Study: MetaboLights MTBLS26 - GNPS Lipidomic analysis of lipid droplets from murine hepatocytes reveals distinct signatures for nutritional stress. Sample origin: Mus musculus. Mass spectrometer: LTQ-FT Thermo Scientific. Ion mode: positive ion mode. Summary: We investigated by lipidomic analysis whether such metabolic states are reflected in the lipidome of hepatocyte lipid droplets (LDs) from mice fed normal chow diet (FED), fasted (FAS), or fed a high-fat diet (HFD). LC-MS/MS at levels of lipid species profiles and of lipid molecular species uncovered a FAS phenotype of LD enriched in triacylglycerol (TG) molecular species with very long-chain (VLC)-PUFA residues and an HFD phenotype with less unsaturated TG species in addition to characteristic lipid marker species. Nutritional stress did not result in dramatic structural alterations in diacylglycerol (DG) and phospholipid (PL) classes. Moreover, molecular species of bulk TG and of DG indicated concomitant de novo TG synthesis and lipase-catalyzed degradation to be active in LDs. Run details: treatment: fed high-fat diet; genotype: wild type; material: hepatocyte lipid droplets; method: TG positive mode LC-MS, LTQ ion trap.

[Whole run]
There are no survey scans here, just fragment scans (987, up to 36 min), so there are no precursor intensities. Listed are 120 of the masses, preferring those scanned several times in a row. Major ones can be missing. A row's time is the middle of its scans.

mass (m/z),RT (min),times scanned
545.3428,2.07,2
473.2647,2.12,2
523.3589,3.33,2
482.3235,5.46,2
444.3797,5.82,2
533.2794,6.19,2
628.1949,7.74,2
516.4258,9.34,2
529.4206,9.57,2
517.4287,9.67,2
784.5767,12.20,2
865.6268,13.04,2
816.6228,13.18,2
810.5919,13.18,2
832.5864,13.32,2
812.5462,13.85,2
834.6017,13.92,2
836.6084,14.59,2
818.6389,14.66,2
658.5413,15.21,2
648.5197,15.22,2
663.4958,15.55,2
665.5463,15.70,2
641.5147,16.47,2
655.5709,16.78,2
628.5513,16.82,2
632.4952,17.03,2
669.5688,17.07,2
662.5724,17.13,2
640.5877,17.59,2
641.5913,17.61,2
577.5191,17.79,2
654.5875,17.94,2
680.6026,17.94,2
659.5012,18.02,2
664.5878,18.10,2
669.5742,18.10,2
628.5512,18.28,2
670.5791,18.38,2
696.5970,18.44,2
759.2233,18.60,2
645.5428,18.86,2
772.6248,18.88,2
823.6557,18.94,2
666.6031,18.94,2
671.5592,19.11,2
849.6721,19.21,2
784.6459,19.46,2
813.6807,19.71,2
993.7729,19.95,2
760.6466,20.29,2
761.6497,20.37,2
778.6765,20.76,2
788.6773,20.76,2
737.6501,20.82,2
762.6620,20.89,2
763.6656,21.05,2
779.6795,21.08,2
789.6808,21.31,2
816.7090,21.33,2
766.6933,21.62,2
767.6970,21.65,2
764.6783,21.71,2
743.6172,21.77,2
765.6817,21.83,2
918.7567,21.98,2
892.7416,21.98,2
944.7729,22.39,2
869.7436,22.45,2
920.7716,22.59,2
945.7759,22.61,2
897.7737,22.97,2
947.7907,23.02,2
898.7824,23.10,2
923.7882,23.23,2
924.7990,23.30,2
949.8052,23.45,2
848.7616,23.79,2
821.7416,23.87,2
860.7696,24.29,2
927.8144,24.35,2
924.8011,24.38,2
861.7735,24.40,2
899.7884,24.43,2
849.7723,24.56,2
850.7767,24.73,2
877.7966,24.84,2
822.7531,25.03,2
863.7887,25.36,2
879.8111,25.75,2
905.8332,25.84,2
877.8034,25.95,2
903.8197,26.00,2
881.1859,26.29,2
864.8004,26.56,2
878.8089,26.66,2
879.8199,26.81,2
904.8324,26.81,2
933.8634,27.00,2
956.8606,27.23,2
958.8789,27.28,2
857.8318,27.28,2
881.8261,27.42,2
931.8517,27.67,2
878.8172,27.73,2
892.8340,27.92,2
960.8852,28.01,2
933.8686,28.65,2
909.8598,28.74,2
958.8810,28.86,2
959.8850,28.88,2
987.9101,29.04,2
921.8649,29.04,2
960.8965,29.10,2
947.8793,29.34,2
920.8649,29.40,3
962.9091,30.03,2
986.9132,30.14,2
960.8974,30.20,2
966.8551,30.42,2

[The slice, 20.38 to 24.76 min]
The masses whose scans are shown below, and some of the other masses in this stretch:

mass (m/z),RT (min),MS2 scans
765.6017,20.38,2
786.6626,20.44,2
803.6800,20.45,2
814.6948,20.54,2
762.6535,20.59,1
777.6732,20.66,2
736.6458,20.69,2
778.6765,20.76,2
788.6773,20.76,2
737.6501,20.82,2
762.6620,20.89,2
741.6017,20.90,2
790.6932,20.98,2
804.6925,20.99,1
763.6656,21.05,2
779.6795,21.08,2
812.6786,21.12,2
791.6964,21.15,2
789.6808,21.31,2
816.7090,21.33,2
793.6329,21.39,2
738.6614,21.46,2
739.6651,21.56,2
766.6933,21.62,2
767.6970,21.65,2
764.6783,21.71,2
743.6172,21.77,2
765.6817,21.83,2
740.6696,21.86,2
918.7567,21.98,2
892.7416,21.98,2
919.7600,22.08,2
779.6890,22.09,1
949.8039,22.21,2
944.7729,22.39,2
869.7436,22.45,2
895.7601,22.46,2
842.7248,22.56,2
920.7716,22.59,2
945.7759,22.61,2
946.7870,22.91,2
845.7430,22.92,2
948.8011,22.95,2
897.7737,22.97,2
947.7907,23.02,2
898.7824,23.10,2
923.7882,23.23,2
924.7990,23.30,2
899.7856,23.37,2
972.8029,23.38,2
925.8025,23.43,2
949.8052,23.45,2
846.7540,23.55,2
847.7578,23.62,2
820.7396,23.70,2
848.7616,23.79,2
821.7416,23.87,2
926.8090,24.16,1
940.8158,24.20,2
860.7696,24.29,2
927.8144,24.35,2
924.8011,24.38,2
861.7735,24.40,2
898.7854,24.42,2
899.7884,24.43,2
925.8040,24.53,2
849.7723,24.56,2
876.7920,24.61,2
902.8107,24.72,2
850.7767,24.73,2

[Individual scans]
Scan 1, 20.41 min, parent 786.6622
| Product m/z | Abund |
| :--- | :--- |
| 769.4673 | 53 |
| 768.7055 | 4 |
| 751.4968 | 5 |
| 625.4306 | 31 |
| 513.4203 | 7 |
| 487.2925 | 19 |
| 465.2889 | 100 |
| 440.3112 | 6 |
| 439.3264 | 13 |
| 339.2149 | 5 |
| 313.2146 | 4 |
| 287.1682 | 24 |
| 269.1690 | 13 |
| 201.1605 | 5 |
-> Best ion formula, uncertain: C49H88NO6+. A better scan would help confirm this. Some main peaks are unassigned, so the spectrum may be mixed.

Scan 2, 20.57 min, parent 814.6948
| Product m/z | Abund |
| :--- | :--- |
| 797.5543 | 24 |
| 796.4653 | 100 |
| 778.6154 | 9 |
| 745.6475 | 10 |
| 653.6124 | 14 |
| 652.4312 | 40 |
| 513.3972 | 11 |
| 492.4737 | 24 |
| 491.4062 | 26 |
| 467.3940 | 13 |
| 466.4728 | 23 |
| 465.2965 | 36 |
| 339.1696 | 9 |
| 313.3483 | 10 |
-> Best ion formula, uncertain: C51H92NO6+. Some main peaks are unassigned, so the spectrum may be mixed.

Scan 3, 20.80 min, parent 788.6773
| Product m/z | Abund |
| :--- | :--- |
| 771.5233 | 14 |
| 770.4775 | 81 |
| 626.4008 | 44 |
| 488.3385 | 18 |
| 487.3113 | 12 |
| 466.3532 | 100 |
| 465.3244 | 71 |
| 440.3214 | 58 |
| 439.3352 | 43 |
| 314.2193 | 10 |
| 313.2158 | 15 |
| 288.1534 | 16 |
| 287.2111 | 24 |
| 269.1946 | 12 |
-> Best ion formula, uncertain: C49H90NO6+. A better scan would help confirm this. Some main peaks are unassigned, so the spectrum may be mixed.

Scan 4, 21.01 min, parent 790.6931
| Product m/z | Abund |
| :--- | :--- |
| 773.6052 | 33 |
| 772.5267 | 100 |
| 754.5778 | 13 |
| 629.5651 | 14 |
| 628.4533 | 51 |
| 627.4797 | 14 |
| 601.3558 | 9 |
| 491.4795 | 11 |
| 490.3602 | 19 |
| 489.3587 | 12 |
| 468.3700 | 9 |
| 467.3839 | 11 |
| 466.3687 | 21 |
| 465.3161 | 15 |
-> Best ion formula, uncertain: C49H92NO6+. Some main peaks are unassigned, so the spectrum may be mixed.

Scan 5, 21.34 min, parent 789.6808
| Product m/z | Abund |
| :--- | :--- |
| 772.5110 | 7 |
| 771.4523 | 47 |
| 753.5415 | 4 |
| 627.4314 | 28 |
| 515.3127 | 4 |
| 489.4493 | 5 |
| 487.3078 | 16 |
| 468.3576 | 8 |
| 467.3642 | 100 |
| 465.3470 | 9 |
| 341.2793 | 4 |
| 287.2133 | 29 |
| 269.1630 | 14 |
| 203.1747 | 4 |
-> Best ion formula, uncertain: C49H90NO6+. The selected precursor is its M+1 isotope peak.

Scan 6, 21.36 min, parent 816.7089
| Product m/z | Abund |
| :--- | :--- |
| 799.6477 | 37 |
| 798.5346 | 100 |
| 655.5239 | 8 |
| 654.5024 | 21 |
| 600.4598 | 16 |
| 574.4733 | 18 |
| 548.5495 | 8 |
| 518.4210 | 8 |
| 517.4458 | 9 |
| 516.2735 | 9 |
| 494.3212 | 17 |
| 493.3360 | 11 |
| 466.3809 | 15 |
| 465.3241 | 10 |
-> Best ion formula, uncertain: C51H94NO6+. Some main peaks are unassigned, so the spectrum may be mixed.

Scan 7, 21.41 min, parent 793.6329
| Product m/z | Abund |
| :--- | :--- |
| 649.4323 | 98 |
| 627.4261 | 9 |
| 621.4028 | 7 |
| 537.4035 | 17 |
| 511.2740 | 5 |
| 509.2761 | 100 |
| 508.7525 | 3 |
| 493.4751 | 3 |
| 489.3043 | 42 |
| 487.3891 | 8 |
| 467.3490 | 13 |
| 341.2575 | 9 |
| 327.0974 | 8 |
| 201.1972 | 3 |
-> Best ion formula, uncertain: C49H86NaO6+. Another ion of the same compound would help confirm this. Some main peaks are unassigned, so the spectrum may be mixed.

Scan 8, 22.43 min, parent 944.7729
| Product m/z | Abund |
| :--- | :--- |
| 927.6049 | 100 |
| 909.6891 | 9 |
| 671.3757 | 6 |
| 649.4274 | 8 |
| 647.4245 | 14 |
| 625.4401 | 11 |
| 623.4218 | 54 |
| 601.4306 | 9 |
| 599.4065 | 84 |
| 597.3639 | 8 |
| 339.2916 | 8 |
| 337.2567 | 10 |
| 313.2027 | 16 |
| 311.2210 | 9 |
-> Best ion formula, uncertain: C61H102NO6+. A better scan would help confirm this. Some main peaks are unassigned, so the spectrum may be mixed.

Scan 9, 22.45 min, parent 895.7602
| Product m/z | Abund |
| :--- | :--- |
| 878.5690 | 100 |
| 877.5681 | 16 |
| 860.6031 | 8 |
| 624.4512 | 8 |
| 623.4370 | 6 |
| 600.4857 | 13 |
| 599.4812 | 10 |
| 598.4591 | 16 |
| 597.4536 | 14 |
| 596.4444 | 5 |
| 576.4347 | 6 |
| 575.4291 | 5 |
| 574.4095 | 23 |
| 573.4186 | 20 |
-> Best ion formula, uncertain: C57H100NO6+. The selected precursor is its M+1 isotope peak.

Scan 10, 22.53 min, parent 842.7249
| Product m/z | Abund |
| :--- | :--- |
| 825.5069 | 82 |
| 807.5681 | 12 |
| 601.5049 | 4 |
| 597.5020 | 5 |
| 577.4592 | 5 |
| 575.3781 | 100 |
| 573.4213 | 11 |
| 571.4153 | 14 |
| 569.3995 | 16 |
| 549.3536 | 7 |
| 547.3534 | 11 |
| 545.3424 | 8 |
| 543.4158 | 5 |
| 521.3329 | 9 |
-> Best ion formula, uncertain: C51H97NNaO6+. Another ion of the same compound would help confirm this. Some main peaks are unassigned, so the spectrum may be mixed.

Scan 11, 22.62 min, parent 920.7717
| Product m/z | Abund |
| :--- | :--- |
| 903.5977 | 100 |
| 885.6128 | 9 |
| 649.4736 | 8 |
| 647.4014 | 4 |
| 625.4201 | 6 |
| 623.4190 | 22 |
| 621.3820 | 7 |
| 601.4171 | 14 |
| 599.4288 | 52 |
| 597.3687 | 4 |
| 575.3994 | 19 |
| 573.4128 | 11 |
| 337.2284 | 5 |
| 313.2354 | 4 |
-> Best ion formula, uncertain: C59H102NO6+. Some main peaks are unassigned, so the spectrum may be mixed.

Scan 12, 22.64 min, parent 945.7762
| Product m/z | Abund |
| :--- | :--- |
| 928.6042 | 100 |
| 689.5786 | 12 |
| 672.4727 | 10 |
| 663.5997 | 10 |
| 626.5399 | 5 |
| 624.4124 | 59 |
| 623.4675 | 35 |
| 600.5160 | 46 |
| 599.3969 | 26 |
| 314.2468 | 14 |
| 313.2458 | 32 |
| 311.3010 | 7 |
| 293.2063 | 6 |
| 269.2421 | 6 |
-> Best ion formula, uncertain: C61H102NO6+. The selected precursor is its M+1 isotope peak.

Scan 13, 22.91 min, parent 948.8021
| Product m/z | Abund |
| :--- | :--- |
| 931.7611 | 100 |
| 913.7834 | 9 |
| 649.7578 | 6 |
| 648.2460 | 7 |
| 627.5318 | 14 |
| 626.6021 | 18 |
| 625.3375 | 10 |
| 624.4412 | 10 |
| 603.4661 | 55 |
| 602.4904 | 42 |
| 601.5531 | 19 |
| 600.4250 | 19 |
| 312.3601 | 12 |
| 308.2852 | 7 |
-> Best ion formula, uncertain: C61H106NO6+.
Fragment ions: 312.3601 C21H46N+ | 600.4250 C36H58NO6+ | 601.5531 C40H73O3+ | 602.4904 C41H64NO2+ | 603.4661 C37H63O6+ | 627.5318 C41H71O4+

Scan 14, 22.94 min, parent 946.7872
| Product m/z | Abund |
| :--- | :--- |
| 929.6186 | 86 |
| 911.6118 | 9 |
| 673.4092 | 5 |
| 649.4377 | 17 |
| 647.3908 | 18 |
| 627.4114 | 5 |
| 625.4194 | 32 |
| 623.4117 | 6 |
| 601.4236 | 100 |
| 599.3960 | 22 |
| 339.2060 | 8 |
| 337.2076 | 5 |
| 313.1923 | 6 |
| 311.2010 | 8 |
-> Best ion formula, uncertain: C61H104NO6+. Some main peaks are unassigned, so the spectrum may be mixed.

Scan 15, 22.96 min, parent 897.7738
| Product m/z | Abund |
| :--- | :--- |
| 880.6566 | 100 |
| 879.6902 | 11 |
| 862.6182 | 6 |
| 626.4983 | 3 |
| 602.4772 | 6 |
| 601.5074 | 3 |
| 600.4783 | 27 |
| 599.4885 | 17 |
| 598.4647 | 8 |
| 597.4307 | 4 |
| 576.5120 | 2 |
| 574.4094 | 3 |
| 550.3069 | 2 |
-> Best ion formula, uncertain: C57H102NO6+. The selected precursor is its M+1 isotope peak.

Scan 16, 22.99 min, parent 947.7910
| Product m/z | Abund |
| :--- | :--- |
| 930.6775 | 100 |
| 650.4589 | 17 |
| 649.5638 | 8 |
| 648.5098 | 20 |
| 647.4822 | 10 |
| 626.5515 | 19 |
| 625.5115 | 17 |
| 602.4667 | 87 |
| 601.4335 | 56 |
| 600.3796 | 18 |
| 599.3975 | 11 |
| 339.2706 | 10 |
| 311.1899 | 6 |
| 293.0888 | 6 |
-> Best ion formula, uncertain: C61H104NO6+. The selected precursor is its M+1 isotope peak.

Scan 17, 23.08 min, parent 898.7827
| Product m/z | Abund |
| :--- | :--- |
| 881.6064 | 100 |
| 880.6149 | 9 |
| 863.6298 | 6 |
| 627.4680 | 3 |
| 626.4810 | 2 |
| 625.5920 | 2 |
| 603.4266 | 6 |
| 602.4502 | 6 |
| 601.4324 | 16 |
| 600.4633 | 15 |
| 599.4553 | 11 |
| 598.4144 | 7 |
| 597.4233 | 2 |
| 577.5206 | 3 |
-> Best ion formula, uncertain: C57H104NO6+. Some main peaks are unassigned, so the spectrum may be mixed.

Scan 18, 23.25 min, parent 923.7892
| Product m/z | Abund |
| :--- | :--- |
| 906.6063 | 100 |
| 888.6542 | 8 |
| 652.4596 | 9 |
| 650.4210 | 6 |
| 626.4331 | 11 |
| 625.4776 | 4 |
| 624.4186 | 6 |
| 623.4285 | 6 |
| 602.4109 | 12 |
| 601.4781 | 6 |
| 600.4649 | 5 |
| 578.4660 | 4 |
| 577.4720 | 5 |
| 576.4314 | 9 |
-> Best ion formula, uncertain: C59H104NO6+. The selected precursor is its M+1 isotope peak.

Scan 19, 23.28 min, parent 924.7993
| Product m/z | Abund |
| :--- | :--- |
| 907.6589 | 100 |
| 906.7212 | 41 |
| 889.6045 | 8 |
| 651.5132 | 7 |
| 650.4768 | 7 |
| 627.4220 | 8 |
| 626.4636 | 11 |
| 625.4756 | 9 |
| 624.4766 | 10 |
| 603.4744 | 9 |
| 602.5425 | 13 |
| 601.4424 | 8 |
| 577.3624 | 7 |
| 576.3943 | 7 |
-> Best ion formula, uncertain: C59H106NO6+. Some main peaks are unassigned, so the spectrum may be mixed.

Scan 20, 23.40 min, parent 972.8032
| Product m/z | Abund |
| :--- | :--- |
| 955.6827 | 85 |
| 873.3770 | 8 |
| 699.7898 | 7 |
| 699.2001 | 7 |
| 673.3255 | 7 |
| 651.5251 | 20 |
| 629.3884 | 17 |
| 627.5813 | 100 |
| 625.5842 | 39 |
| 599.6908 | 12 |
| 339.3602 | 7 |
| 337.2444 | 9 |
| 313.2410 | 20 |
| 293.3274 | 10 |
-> Best ion formula, uncertain: C63H106NO6+. Class: Glycerolipids.
Fragment ions: 339.3602 C23H47O+

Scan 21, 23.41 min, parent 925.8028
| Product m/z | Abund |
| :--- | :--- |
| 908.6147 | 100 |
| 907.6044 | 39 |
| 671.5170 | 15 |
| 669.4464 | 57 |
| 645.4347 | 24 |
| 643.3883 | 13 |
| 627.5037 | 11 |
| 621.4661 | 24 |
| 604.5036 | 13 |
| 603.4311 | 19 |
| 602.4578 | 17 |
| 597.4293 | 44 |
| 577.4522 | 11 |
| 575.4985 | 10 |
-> Best ion formula, uncertain: C59H106NO6+. The selected precursor is its M+1 isotope peak.

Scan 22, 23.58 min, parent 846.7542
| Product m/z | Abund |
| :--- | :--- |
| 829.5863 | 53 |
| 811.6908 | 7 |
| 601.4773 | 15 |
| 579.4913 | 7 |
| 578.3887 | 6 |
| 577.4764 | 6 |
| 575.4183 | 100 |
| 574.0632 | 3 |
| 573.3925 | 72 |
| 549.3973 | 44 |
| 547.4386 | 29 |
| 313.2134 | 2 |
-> Best ion formula, uncertain: C53H100NO6+. A better scan would help confirm this. Some main peaks are unassigned, so the spectrum may be mixed.

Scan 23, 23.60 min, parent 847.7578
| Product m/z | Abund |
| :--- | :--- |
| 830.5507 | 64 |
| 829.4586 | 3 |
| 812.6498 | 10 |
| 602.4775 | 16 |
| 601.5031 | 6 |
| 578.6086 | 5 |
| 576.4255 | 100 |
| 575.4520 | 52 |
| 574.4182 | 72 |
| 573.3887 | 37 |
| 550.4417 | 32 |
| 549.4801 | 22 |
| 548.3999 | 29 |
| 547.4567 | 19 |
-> Best ion formula, uncertain: C53H100NO6+. The selected precursor is its M+1 isotope peak.

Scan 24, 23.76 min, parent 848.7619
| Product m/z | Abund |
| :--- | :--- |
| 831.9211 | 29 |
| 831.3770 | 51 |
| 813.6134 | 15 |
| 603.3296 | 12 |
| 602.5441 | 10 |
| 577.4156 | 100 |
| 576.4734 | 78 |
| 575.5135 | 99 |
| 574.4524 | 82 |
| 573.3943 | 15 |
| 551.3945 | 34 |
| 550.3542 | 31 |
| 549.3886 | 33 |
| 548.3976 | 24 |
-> Best ion formula, uncertain: C53H100NO6+. The selected precursor is its M+2 isotope peak.

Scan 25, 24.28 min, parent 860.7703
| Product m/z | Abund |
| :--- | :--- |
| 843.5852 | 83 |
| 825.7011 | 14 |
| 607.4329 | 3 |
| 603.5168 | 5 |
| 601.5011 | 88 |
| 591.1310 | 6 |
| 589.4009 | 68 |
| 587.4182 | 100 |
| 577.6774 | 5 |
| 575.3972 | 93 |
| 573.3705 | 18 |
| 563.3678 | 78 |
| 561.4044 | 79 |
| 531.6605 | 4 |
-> Best ion formula, uncertain: C54H102NO6+. A better scan would help confirm this. Some main peaks are unassigned, so the spectrum may be mixed.

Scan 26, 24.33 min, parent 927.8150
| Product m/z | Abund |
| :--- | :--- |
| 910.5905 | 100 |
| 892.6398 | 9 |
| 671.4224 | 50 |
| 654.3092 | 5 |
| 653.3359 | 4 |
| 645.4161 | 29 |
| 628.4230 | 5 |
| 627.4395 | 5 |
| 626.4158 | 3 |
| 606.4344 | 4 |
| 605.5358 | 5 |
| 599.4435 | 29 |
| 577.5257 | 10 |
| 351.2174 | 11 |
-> Best ion formula, uncertain: C59H108NO6+. The selected precursor is its M+1 isotope peak.

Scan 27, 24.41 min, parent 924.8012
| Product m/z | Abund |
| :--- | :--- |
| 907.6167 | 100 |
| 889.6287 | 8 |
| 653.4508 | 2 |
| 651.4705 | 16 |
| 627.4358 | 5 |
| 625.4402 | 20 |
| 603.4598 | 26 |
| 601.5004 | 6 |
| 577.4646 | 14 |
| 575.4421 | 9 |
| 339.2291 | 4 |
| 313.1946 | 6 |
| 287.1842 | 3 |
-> Best ion formula, uncertain: C59H106NO6+. A better scan would help confirm this. Some main peaks are unassigned, so the spectrum may be mixed.

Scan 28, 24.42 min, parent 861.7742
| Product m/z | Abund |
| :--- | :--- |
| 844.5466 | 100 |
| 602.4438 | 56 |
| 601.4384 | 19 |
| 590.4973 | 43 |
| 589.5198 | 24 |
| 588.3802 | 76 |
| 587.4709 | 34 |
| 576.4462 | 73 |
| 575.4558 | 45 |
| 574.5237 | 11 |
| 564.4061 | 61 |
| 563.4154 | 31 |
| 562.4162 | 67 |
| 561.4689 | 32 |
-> Best ion formula, uncertain: C54H102NO6+. The selected precursor is its M+1 isotope peak.

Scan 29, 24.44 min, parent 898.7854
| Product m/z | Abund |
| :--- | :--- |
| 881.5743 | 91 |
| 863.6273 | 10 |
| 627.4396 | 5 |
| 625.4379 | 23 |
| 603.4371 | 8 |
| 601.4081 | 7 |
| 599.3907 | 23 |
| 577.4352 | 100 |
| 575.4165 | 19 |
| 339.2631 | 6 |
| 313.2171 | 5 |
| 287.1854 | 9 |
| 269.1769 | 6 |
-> Best ion formula, uncertain: C57H104NO6+. A better scan would help confirm this. Some main peaks are unassigned, so the spectrum may be mixed.

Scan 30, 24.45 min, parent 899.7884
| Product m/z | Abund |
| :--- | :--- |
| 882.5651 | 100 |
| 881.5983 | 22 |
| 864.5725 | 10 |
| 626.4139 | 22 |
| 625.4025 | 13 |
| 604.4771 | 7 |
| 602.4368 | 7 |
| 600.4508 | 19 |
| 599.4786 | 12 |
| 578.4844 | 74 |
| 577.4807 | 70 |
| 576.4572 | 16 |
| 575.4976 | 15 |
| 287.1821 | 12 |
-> Best ion formula, uncertain: C57H104NO6+. The selected precursor is its M+1 isotope peak.

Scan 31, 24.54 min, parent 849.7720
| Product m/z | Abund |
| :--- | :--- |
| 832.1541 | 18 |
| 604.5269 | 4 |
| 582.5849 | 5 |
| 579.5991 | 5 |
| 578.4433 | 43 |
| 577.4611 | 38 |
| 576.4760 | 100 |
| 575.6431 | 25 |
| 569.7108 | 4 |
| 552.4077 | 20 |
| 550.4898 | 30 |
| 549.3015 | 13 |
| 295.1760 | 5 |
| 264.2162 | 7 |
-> Best ion formula, uncertain: C53H102NO6+. The selected precursor is its M+1 isotope peak.

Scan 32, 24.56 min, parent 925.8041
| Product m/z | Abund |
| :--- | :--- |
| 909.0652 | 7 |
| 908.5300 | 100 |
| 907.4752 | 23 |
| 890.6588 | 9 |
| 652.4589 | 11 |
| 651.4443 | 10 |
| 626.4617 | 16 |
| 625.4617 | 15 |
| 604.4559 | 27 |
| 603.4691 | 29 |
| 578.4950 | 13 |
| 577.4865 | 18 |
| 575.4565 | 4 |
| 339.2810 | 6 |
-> Best ion formula, uncertain: C59H106NO6+. The selected precursor is its M+1 isotope peak.

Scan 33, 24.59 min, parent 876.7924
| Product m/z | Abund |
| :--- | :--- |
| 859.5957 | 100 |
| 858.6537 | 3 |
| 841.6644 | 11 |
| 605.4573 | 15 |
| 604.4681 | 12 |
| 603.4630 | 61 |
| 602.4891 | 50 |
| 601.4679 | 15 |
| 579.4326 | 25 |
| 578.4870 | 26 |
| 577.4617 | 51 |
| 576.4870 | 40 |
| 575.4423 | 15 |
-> Best ion formula, uncertain: C55H106NO6+. A better scan would help confirm this. Some main peaks are unassigned, so the spectrum may be mixed.

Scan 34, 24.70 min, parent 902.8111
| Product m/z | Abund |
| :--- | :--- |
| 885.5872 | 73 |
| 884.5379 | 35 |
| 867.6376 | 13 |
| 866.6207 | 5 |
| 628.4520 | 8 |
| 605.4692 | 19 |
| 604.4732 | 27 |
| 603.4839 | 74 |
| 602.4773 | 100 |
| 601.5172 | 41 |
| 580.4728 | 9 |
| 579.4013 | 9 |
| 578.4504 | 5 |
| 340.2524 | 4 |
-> Best ion formula, uncertain: C57H108NO6+. Some main peaks are unassigned, so the spectrum may be mixed.

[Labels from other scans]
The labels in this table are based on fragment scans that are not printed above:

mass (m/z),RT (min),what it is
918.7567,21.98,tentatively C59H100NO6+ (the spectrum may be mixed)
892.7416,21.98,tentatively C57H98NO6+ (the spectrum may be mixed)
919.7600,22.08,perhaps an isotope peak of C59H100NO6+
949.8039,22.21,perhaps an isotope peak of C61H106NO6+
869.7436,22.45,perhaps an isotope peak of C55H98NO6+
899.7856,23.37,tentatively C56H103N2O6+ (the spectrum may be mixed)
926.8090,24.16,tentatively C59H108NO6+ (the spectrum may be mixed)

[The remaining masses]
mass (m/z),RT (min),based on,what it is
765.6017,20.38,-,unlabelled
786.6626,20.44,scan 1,tentatively C49H88NO6+ (the spectrum may be mixed)
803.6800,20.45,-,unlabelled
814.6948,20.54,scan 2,tentatively C51H92NO6+ (the spectrum may be mixed)
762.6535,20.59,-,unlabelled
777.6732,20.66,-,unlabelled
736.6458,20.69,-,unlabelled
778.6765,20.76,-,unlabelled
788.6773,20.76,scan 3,tentatively C49H90NO6+ (the spectrum may be mixed)
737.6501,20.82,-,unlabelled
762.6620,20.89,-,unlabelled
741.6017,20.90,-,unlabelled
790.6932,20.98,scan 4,tentatively C49H92NO6+ (the spectrum may be mixed)
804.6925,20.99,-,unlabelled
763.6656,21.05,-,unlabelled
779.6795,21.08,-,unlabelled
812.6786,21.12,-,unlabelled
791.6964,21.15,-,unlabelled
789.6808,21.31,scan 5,perhaps an isotope peak of C49H90NO6+
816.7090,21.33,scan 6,tentatively C51H94NO6+ (the spectrum may be mixed)
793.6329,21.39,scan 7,tentatively C49H86NaO6+ (the spectrum may be mixed)
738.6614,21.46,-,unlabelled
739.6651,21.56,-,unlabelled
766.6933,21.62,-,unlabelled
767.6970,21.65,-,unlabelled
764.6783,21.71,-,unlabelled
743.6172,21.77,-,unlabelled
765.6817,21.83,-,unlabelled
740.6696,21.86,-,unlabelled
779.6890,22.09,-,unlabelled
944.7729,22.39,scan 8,tentatively C61H102NO6+ (the spectrum may be mixed)
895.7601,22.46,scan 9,perhaps an isotope peak of C57H100NO6+
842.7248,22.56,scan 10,tentatively C51H97NNaO6+ (the spectrum may be mixed)
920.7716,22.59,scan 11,tentatively C59H102NO6+ (the spectrum may be mixed)
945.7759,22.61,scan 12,perhaps an isotope peak of C61H102NO6+
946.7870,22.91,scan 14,tentatively C61H104NO6+ (the spectrum may be mixed)
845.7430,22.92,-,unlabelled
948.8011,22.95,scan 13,tentatively C61H106NO6+
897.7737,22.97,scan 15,perhaps an isotope peak of C57H102NO6+
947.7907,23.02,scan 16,perhaps an isotope peak of C61H104NO6+
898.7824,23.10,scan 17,tentatively C57H104NO6+ (the spectrum may be mixed)
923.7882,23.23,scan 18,perhaps an isotope peak of C59H104NO6+
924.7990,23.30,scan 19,tentatively C59H106NO6+ (the spectrum may be mixed)
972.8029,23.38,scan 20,tentatively C63H106NO6+
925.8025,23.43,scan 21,perhaps an isotope peak of C59H106NO6+
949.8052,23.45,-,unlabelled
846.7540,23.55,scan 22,tentatively C53H100NO6+ (the spectrum may be mixed)
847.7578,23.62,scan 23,perhaps an isotope peak of C53H100NO6+
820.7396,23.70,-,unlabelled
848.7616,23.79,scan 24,perhaps an isotope peak of C53H100NO6+
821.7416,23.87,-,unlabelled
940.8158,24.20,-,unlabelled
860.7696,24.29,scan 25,tentatively C54H102NO6+ (the spectrum may be mixed)
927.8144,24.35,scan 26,perhaps an isotope peak of C59H108NO6+
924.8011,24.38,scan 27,tentatively C59H106NO6+ (the spectrum may be mixed)
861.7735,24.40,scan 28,perhaps an isotope peak of C54H102NO6+
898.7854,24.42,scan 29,tentatively C57H104NO6+ (the spectrum may be mixed)
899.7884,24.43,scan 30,perhaps an isotope peak of C57H104NO6+
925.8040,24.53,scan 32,perhaps an isotope peak of C59H106NO6+
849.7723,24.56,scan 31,perhaps an isotope peak of C53H102NO6+
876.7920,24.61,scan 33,tentatively C55H106NO6+ (the spectrum may be mixed)
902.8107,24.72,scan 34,tentatively C57H108NO6+ (the spectrum may be mixed)
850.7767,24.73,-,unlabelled